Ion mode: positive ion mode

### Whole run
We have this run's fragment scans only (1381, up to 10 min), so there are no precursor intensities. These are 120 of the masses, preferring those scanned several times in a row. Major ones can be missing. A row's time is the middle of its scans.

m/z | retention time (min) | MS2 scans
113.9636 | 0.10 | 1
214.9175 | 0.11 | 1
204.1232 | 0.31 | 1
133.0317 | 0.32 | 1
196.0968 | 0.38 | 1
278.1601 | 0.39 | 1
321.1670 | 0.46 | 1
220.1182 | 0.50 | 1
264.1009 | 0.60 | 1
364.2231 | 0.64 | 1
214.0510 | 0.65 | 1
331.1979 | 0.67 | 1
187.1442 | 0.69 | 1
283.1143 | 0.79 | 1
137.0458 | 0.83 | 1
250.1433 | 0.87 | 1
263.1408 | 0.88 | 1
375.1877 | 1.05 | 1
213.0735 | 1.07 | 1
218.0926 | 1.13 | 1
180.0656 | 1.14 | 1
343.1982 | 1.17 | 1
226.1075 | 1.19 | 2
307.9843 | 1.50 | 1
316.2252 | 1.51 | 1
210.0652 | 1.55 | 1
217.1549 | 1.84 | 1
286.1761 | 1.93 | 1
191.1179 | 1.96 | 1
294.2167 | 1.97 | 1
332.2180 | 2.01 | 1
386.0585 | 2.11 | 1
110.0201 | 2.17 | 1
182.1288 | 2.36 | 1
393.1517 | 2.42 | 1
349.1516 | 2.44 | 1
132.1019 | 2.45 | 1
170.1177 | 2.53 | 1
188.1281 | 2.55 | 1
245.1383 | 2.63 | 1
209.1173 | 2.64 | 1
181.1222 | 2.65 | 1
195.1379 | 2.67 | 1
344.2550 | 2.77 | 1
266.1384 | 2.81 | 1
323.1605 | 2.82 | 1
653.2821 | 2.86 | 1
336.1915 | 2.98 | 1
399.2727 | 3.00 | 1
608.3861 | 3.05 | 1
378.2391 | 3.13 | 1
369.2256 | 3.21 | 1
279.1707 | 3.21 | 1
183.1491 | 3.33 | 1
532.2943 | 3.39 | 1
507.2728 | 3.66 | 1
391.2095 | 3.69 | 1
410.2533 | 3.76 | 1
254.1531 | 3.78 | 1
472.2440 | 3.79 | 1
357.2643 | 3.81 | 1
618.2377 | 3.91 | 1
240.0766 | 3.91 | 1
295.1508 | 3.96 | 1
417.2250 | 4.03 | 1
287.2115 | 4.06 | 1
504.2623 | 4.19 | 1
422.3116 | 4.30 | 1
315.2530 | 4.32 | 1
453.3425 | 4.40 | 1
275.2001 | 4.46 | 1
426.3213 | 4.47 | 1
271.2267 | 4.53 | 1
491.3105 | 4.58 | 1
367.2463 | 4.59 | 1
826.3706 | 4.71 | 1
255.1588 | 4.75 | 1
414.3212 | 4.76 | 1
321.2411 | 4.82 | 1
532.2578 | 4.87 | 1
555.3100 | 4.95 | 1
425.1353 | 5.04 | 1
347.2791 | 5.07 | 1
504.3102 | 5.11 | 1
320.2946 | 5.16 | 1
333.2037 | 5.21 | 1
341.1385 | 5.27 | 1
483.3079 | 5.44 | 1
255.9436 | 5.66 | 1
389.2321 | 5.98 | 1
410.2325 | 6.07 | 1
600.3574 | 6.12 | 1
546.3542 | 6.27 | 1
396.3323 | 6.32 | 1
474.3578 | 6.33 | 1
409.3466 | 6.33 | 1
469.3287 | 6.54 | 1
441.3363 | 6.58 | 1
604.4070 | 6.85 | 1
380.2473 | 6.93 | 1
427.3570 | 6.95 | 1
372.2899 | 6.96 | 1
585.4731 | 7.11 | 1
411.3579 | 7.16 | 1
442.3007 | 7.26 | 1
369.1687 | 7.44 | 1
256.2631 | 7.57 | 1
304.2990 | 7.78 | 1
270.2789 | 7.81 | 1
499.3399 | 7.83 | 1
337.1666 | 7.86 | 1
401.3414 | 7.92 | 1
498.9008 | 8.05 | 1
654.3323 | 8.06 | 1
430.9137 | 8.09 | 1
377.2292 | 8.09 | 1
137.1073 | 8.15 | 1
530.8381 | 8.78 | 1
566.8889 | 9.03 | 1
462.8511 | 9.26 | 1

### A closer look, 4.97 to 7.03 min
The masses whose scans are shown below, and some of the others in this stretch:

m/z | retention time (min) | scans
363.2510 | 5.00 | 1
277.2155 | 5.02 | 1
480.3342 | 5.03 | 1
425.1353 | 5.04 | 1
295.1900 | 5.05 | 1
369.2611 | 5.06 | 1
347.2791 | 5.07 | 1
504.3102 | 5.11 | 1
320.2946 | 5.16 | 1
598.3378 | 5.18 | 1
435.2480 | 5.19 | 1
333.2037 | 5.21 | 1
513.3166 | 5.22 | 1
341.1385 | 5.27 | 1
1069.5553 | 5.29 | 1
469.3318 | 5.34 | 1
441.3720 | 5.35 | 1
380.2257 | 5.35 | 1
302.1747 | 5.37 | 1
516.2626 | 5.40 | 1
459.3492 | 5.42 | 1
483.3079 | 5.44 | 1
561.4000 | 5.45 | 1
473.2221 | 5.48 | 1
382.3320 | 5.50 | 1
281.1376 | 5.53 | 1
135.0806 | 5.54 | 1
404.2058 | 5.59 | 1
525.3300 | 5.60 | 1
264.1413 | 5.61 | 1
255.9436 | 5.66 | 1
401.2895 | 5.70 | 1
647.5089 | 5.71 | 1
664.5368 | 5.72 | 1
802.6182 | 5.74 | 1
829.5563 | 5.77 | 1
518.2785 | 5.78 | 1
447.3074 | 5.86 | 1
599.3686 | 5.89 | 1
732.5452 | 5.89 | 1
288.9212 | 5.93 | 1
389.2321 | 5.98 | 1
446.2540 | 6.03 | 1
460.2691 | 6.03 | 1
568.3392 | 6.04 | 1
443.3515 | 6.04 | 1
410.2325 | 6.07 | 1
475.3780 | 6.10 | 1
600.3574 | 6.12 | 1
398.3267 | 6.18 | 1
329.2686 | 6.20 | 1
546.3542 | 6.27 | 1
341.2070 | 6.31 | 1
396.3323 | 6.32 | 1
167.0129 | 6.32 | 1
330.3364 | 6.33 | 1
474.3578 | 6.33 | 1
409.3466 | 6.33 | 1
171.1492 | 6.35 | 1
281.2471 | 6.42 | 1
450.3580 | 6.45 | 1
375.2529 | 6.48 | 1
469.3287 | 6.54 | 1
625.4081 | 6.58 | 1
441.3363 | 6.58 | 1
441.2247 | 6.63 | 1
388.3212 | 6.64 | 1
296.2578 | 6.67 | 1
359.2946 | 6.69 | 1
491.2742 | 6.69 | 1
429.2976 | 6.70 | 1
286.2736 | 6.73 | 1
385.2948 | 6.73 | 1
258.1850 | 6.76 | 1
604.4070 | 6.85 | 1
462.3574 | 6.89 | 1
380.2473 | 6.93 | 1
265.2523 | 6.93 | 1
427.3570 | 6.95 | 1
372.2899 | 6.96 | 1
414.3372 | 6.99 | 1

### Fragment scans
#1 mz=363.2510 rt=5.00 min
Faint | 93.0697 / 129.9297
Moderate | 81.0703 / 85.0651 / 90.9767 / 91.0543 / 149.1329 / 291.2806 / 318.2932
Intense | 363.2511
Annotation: Composition C22H35O4+; not identified further. May be an in-source fragment.

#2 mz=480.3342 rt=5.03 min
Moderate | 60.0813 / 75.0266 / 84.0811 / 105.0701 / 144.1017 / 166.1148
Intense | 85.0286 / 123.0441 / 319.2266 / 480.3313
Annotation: acylcarnitine; CAR 20:4;O2; C27H45NO6; [M+H]+.
Annotated peaks:
- 60.0813 = C3H10N+
- 84.0811 = C5H10N+
- 85.0286 = C4H5O2+
- 105.0701 = C8H9+
- 123.0441 = C7H7O2+
- 144.1017 = C7H14NO2+
- 319.2266 = C20H31O3+
- 480.3313 = C27H46NO6+ (precursor)

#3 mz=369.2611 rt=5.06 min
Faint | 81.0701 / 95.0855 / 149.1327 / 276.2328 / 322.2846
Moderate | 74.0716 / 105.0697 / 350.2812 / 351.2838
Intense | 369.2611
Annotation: Composition C19H38NaO5+; not identified further. Another ion of the same compound would help confirm this.

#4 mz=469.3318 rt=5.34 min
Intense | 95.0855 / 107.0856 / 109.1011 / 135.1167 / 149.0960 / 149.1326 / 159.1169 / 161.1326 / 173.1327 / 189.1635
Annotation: Composition C30H45O4+; not identified further. Likely class: Prenol lipids.
Annotated peaks:
- 95.0855 = C7H11+
- 107.0856 = C8H11+
- 109.1011 = C8H13+
- 135.1167 = C10H15+
- 149.0960 = C10H13O+
- 149.1326 = C11H17+
- 159.1169 = C12H15+
- 161.1326 = C12H17+
- 173.1327 = C13H17+
- 189.1635 = C14H21+

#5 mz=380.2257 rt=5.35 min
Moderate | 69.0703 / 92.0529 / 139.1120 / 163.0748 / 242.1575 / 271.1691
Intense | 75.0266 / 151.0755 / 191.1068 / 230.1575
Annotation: Likely formula C21H33NO3S ([M+H]+, ion C21H34NO3S+). Likely class: Benzopyrans.
Annotated peaks:
- 69.0703 = C5H9+
- 75.0266 = C3H7S+
- 92.0529 = C3H10NS+
- 139.1120 = C9H15O+
- 151.0755 = C9H11O2+
- 163.0748 = C10H11O2+
- 191.1068 = C12H15O2+
- 230.1575 = C12H24NOS+
- 242.1575 = C13H24NOS+
- 271.1691 = C18H23O2+
Chance of each structure for C21H33NO3S [M+H]+:
- CSCCNC(=O)C(C)CCCC1(C)CCc2cc(O)c(C)c(C)c2O1 (in silico) 0.21
- not listed 0.79

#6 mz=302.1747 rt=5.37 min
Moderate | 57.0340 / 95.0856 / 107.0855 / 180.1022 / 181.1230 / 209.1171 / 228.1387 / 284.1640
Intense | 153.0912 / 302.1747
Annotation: Composition C18H24NO3+; not identified further.
Annotated peaks:
- 57.0340 = C3H5O+
- 95.0856 = C7H11+
- 107.0855 = C8H11+
- 153.0912 = C9H13O2+
- 180.1022 = C10H14NO2+
- 181.1230 = C11H17O2+
- 209.1171 = C12H17O3+
- 228.1387 = C15H18NO+
- 284.1640 = C18H22NO2+
- 302.1747 = C18H24NO3+ (precursor)

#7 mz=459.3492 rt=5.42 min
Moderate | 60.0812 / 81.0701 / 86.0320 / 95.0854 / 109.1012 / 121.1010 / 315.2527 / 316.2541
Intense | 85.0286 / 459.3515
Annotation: Tentative composition C29H47O4+.
Annotated peaks:
- 81.0701 = C6H9+
- 85.0286 = C4H5O2+
- 95.0854 = C7H11+
- 109.1012 = C8H13+
- 121.1010 = C9H13+
- 315.2527 = C18H35O4+
- 459.3515 = C29H47O4+ (precursor)

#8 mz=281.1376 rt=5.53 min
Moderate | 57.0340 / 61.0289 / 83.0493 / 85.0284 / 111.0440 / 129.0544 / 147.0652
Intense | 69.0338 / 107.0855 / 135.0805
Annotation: Composition C15H21O5+; not identified further.
Annotated peaks:
- 57.0340 = C3H5O+
- 61.0289 = C2H5O2+
- 69.0338 = C4H5O+
- 83.0493 = C5H7O+
- 85.0284 = C4H5O2+
- 107.0855 = C8H11+
- 111.0440 = C6H7O2+
- 129.0544 = C6H9O3+
- 135.0805 = C9H11O+
- 147.0652 = C6H11O4+
Chance of each structure for C15H22O6 [M+H-H2O]+:
- Cc1ccc(C2OC(CO)C(O)C(C(O)CO)O2)cc1C 0.27
- Cc1ccc(C2OCC(O)C(C(O)C(O)CO)O2)cc1C 0.09
- Cc1ccc(C2OCC(O)C(C(O)C(O)CO)O2)c(C)c1 0.07
- not listed 0.57

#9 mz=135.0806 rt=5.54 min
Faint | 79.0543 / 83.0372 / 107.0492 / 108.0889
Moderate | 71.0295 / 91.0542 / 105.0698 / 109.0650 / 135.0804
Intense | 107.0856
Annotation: Likely formula C9H10O ([M+H]+, ion C9H11O+). Likely class: Benzene and substituted derivatives.
Annotated peaks:
- 91.0542 = C7H7+
- 105.0698 = C8H9+
- 107.0856 = C8H11+
- 109.0650 = C7H9O+
- 135.0804 = C9H11O+ (precursor)
Chance of each structure for C9H10O [M+H]+:
- 3,4-Dimethylbenzaldehyde, Cc1ccc(C=O)cc1C 0.15
- 2,4-Dimethylbenzaldehyde, Cc1ccc(C=O)c(C)c1 0.07
- 3,5-Dimethylbenzaldehyde, Cc1cc(C)cc(C=O)c1 0.04
- not listed 0.74

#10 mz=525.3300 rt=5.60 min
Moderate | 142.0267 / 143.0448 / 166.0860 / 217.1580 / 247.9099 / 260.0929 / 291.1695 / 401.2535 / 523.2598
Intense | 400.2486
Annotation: Small ions: 143.0448 C5H7N2O3+. No formula scored well. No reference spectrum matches.

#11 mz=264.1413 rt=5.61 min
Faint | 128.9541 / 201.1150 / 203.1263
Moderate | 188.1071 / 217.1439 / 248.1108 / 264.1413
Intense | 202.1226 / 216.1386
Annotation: Formula only (level 4): C15H21NOS, [M+H]+.
Annotated peaks:
- 188.1071 = C12H14NO+
- 202.1226 = C13H16NO+
- 216.1386 = C14H18NO+
- 248.1108 = C14H18NOS+
- 264.1413 = C15H22NOS+ (precursor)

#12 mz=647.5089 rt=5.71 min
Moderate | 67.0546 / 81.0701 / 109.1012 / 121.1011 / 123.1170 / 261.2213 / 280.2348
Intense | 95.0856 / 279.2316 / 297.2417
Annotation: Composition C36H71O9+; not identified further. Another ion of the same compound would help confirm this.
Annotated peaks:
- 67.0546 = C5H7+
- 81.0701 = C6H9+
- 95.0856 = C7H11+
- 109.1012 = C8H13+
- 121.1011 = C9H13+
- 123.1170 = C9H15+
- 261.2213 = C18H29O+
- 279.2316 = C18H31O2+
- 297.2417 = C18H33O3+

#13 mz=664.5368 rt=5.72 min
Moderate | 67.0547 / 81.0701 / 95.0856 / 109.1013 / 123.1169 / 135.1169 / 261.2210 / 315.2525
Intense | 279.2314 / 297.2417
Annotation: Likely formula C36H70O9 ([M+NH4]+, ion C36H74NO9+).
Annotated peaks:
- 67.0547 = C5H7+
- 81.0701 = C6H9+
- 95.0856 = C7H11+
- 109.1013 = C8H13+
- 123.1169 = C9H15+
- 135.1169 = C10H15+
- 261.2210 = C18H29O+
- 279.2314 = C18H31O2+
- 297.2417 = C18H33O3+
- 315.2525 = C18H35O4+

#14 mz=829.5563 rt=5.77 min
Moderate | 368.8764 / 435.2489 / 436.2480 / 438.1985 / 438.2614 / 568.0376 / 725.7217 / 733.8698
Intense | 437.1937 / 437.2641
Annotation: Tentatively the lipid PC 38:6 (C46H80NO8P, [M+Na]+). The selected precursor is its M+1 isotope peak.

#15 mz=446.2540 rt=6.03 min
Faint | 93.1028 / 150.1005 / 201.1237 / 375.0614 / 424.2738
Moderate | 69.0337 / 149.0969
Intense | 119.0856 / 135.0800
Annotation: Likely formula C25H32O6 ([M+NH4]+, ion C25H36NO6+). A better scan would help confirm this.
Annotated peaks:
- 69.0337 = C4H5O+
- 119.0856 = C9H11+
- 135.0800 = C9H11O+
- 149.0969 = C10H13O+
Chance of each structure for C25H32O6 [M+NH4]+:
- Cc1ccc(C2OC(C(O)CO)C3OC(c4ccc(C)c(C)c4)OC(C)C3O2)cc1C 0.12
- Cc1ccc(C2OC3COC(c4ccc(C(C)C)cc4)OC3C(C(O)CO)O2)cc1C 0.08
- Cc1ccc(C2OCC3OC(c4ccc(C(C)C)cc4)OC(C(O)CO)C3O2)cc1C 0.05
- not listed 0.75

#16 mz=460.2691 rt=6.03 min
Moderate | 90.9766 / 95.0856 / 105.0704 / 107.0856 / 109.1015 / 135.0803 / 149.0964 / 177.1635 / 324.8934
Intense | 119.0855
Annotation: Composition C26H38NO6+; not identified further.
Annotated peaks:
- 95.0856 = C7H11+
- 105.0704 = C8H9+
- 107.0856 = C8H11+
- 109.1015 = C8H13+
- 119.0855 = C9H11+
- 135.0803 = C9H11O+
- 149.0964 = C10H13O+
- 177.1635 = C13H21+

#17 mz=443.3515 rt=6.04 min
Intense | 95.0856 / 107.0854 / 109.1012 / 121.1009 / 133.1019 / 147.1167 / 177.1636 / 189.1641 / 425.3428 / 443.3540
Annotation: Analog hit: a known compound | CC(=CCCC(C)C1CCC2(C)C3=CCC4C(C)(C)C(=O)CCC4(C)C3CCC12C)C(=O)O | [M+H]+ | delta -12.0000 | -C. So [M+H]+ of C29H46O3. The link is tentative.
Annotated peaks:
- 95.0856 = C7H11+
- 107.0854 = C8H11+
- 109.1012 = C8H13+
- 121.1009 = C9H13+
- 133.1019 = C10H13+
- 147.1167 = C11H15+
- 177.1636 = C13H21+
- 189.1641 = C14H21+
- 425.3428 = C29H45O2+
- 443.3540 = C29H47O3+ (precursor)

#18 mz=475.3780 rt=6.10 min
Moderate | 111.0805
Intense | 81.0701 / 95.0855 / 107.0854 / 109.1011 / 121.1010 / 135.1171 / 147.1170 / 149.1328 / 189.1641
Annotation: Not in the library, but it fragments like Soyaspongenol C (CC1(C)C=CC2(C)CCC3(C)C(=CCC4C5(C)CCC(O)C(C)(CO)C5CCC43C)C2C1) offset by +34.0055 = +H2O2. Formula C30H50O4, [M+H]+. Suggests two hydroxyls across a double bond. The link is tentative.
Annotated peaks:
- 81.0701 = C6H9+
- 95.0855 = C7H11+
- 107.0854 = C8H11+
- 109.1011 = C8H13+
- 111.0805 = C7H11O+
- 121.1010 = C9H13+
- 135.1171 = C10H15+
- 147.1170 = C11H15+
- 149.1328 = C11H17+
- 189.1641 = C14H21+

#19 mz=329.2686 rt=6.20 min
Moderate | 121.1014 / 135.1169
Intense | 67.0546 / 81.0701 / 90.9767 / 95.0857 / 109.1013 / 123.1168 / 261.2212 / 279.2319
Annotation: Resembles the [M+H]+ spectrum of FA 18:1;O2 (m/z 315.2530); the precursor differs by +CH2. That gives C19H36O4 ([M+H]+). The scaffold is a hypothesis.
Annotated peaks:
- 67.0546 = C5H7+
- 81.0701 = C6H9+
- 95.0857 = C7H11+
- 109.1013 = C8H13+
- 121.1014 = C9H13+
- 123.1168 = C9H15+
- 135.1169 = C10H15+
- 261.2212 = C18H29O+
- 279.2319 = C18H31O2+

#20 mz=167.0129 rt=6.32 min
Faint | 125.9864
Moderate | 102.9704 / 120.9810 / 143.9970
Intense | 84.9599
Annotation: Likely inorganic or metal-containing ion.

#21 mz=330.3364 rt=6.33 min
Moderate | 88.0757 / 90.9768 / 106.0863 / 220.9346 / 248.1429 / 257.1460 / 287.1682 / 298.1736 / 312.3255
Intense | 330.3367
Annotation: Composition C20H44NO2+; not identified further.

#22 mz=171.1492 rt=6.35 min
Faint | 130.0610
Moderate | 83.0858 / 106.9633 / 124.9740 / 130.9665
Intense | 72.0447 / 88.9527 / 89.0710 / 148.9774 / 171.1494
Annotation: Likely formula C9H18N2O ([M+H]+, ion C9H19N2O+).

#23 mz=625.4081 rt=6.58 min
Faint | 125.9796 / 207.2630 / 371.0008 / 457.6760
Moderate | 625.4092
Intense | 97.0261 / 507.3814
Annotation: Tentative composition C36H58NaO7+. A better scan would help confirm this.
Annotated peaks:
- 97.0261 = C3H6NaO2+
- 625.4092 = C36H58NaO7+ (precursor)

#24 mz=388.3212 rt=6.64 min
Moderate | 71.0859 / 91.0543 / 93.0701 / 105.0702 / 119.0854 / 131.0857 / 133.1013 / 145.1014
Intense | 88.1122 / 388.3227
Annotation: Tentative composition C25H42NO2+.
Annotated peaks:
- 71.0859 = C5H11+
- 88.1122 = C5H14N+
- 91.0543 = C7H7+
- 93.0701 = C7H9+
- 105.0702 = C8H9+
- 119.0854 = C9H11+
- 131.0857 = C10H11+
- 133.1013 = C10H13+
- 145.1014 = C11H13+
- 388.3227 = C25H42NO2+ (precursor)

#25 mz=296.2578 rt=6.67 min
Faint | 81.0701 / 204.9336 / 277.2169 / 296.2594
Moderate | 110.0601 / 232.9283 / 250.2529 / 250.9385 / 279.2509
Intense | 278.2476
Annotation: Composition C18H34NO2+; not identified further.
Annotated peaks:
- 110.0601 = C6H8NO+
- 250.2529 = C17H32N+
- 278.2476 = C18H32NO+
- 296.2594 = C18H34NO2+ (precursor)

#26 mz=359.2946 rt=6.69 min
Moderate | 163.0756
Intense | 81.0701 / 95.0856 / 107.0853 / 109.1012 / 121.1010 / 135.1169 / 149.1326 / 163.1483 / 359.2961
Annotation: C24H40O3, seen as [M+H-H2O]+. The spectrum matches Lithocholic acid, CC(CCC(=O)O)C1CCC2C3CCC4CC(O)CCC4(C)C3CCC12C (MSI level 2). (Lipids and lipid-like molecules > Steroids and steroid derivatives).
Annotated peaks:
- 81.0701 = C6H9+
- 95.0856 = C7H11+
- 107.0853 = C8H11+
- 109.1012 = C8H13+
- 121.1010 = C9H13+
- 135.1169 = C10H15+
- 149.1326 = C11H17+
- 163.1483 = C12H19+
- 359.2961 = C24H39O2+ (precursor)

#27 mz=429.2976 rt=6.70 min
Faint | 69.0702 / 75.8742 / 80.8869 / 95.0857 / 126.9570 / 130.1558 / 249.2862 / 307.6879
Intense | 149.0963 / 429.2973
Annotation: Composition C25H42NaO4+; not identified further. Another ion of the same compound would help confirm this.
Annotated peaks:
- 149.0963 = C10H13O+
- 429.2973 = C25H42NaO4+ (precursor)

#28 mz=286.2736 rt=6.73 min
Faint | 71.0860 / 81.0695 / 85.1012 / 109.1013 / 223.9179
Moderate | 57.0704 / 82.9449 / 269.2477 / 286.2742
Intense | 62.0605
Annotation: Level 2: Pentadecanoyl Ethanolamide | C17H35NO2 | [M+H]+ | CCCCCCCCCCCCCCC(=O)NCCO In shorthand, NAE 15:0. Chain isomers are possible. (Organic nitrogen compounds > Organonitrogen compounds).
Annotated peaks:
- 57.0704 = C4H9+
- 62.0605 = C2H8NO+
- 71.0860 = C5H11+
- 81.0695 = C6H9+
- 85.1012 = C6H13+
- 109.1013 = C8H13+
- 269.2477 = C17H33O2+
- 286.2742 = C17H36NO2+ (precursor)

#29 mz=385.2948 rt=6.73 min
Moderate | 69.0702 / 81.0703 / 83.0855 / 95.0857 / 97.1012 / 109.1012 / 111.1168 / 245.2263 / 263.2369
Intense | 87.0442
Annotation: Likely formula C22H40O5 ([M+H]+, ion C22H41O5+).
Annotated peaks:
- 69.0702 = C5H9+
- 81.0703 = C6H9+
- 83.0855 = C6H11+
- 87.0442 = C4H7O2+
- 95.0857 = C7H11+
- 97.1012 = C7H13+
- 109.1012 = C8H13+
- 111.1168 = C8H15+
- 263.2369 = C18H31O+

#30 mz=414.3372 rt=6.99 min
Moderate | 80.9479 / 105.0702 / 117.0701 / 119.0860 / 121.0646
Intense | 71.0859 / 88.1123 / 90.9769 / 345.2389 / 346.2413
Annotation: Tentative composition C27H44NO2+.
Annotated peaks:
- 71.0859 = C5H11+
- 88.1123 = C5H14N+
- 105.0702 = C8H9+
- 117.0701 = C9H9+
- 119.0860 = C9H11+
- 121.0646 = C8H9O+

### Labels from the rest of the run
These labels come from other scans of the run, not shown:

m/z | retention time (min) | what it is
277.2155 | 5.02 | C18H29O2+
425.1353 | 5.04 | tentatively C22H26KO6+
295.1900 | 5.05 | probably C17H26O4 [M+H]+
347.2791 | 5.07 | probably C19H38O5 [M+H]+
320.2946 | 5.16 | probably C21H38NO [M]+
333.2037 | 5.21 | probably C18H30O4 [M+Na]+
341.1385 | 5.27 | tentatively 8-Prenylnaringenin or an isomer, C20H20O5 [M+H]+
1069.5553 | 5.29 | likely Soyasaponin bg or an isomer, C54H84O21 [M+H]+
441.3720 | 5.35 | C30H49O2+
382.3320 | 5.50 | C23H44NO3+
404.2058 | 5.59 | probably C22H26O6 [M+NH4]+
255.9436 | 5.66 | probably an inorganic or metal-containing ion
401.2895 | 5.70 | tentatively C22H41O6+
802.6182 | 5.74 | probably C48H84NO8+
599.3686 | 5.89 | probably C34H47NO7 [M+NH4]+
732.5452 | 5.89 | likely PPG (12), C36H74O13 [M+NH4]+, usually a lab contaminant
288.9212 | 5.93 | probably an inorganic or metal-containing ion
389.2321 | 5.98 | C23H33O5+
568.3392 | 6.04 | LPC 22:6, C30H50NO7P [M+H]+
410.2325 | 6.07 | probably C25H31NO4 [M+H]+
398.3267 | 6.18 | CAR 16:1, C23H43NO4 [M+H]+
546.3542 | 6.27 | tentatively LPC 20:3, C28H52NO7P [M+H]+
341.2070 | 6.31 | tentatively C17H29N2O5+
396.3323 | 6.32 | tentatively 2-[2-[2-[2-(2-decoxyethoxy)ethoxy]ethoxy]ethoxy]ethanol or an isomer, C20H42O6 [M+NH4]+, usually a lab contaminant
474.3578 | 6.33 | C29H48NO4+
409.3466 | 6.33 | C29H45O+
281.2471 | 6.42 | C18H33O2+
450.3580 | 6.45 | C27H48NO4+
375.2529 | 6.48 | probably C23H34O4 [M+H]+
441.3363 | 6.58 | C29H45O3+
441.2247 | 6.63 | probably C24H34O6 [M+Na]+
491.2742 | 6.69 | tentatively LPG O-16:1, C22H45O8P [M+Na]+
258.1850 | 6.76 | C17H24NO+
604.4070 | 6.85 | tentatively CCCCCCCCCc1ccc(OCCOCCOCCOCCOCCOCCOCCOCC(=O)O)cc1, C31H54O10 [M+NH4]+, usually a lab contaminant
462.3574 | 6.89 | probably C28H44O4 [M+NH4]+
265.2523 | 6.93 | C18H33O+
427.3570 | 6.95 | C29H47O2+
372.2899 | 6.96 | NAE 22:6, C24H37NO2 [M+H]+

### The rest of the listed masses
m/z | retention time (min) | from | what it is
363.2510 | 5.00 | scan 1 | probably C22H35O4+
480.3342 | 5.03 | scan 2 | CAR 20:4;O2, C27H45NO6 [M+H]+
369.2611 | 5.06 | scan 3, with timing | probably [M+Na]+ of the molecule that gives 347.2791 (C19H38O5)
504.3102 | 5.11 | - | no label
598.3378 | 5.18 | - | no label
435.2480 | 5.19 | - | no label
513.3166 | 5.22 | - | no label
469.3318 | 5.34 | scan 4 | C30H45O4+
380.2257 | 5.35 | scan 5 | probably C21H33NO3S [M+H]+
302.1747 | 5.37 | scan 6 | C18H24NO3+
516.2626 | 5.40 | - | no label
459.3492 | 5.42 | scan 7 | tentatively C29H47O4+
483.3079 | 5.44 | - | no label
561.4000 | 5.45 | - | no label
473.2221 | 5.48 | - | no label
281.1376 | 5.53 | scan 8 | C15H21O5+
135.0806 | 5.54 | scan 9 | probably C9H10O [M+H]+
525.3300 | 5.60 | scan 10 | no label
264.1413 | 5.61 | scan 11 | probably C15H21NOS [M+H]+
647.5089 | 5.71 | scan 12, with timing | probably [M+H]+ of the molecule that gives 664.5368 (C36H70O9)
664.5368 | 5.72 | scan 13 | probably C36H70O9 [M+NH4]+
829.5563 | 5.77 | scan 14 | perhaps an isotope peak of C46H80NNaO8P+
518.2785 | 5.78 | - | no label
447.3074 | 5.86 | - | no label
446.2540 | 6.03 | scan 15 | probably C25H32O6 [M+NH4]+
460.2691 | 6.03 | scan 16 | C26H38NO6+
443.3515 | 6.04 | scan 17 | probably C29H46O3 [M+H]+
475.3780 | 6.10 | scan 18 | probably C30H50O4 [M+H]+
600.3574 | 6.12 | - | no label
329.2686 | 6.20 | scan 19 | probably C19H36O4 [M+H]+
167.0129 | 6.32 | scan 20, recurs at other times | probably an inorganic or metal-containing ion (perhaps background, or a peak's tail)
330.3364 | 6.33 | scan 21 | probably C20H44NO2+
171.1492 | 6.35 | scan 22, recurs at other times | probably C9H18N2O [M+H]+ (perhaps background, or a peak's tail)
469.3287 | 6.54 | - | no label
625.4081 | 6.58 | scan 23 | tentatively C36H58NaO7+
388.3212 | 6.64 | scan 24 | tentatively C25H42NO2+
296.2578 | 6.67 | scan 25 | C18H34NO2+
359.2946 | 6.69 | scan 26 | putatively Lithocholic acid, C24H40O3 [M+H-H2O]+
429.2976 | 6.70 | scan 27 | probably C25H42NaO4+
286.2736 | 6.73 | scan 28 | putatively Pentadecanoyl Ethanolamide or an isomer, C17H35NO2 [M+H]+
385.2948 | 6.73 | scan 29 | probably C22H40O5 [M+H]+
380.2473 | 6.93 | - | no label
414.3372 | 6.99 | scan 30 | tentatively C27H44NO2+

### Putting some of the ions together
- At 5.07 min, 2 masses probably come from one molecule, C19H38O5: 347.2791 [M+H]+ and 369.2611 [M+Na]+.
- At 5.72 min, 2 masses probably come from one molecule, C36H70O9: 664.5368 [M+NH4]+ and 647.5089 [M+H]+.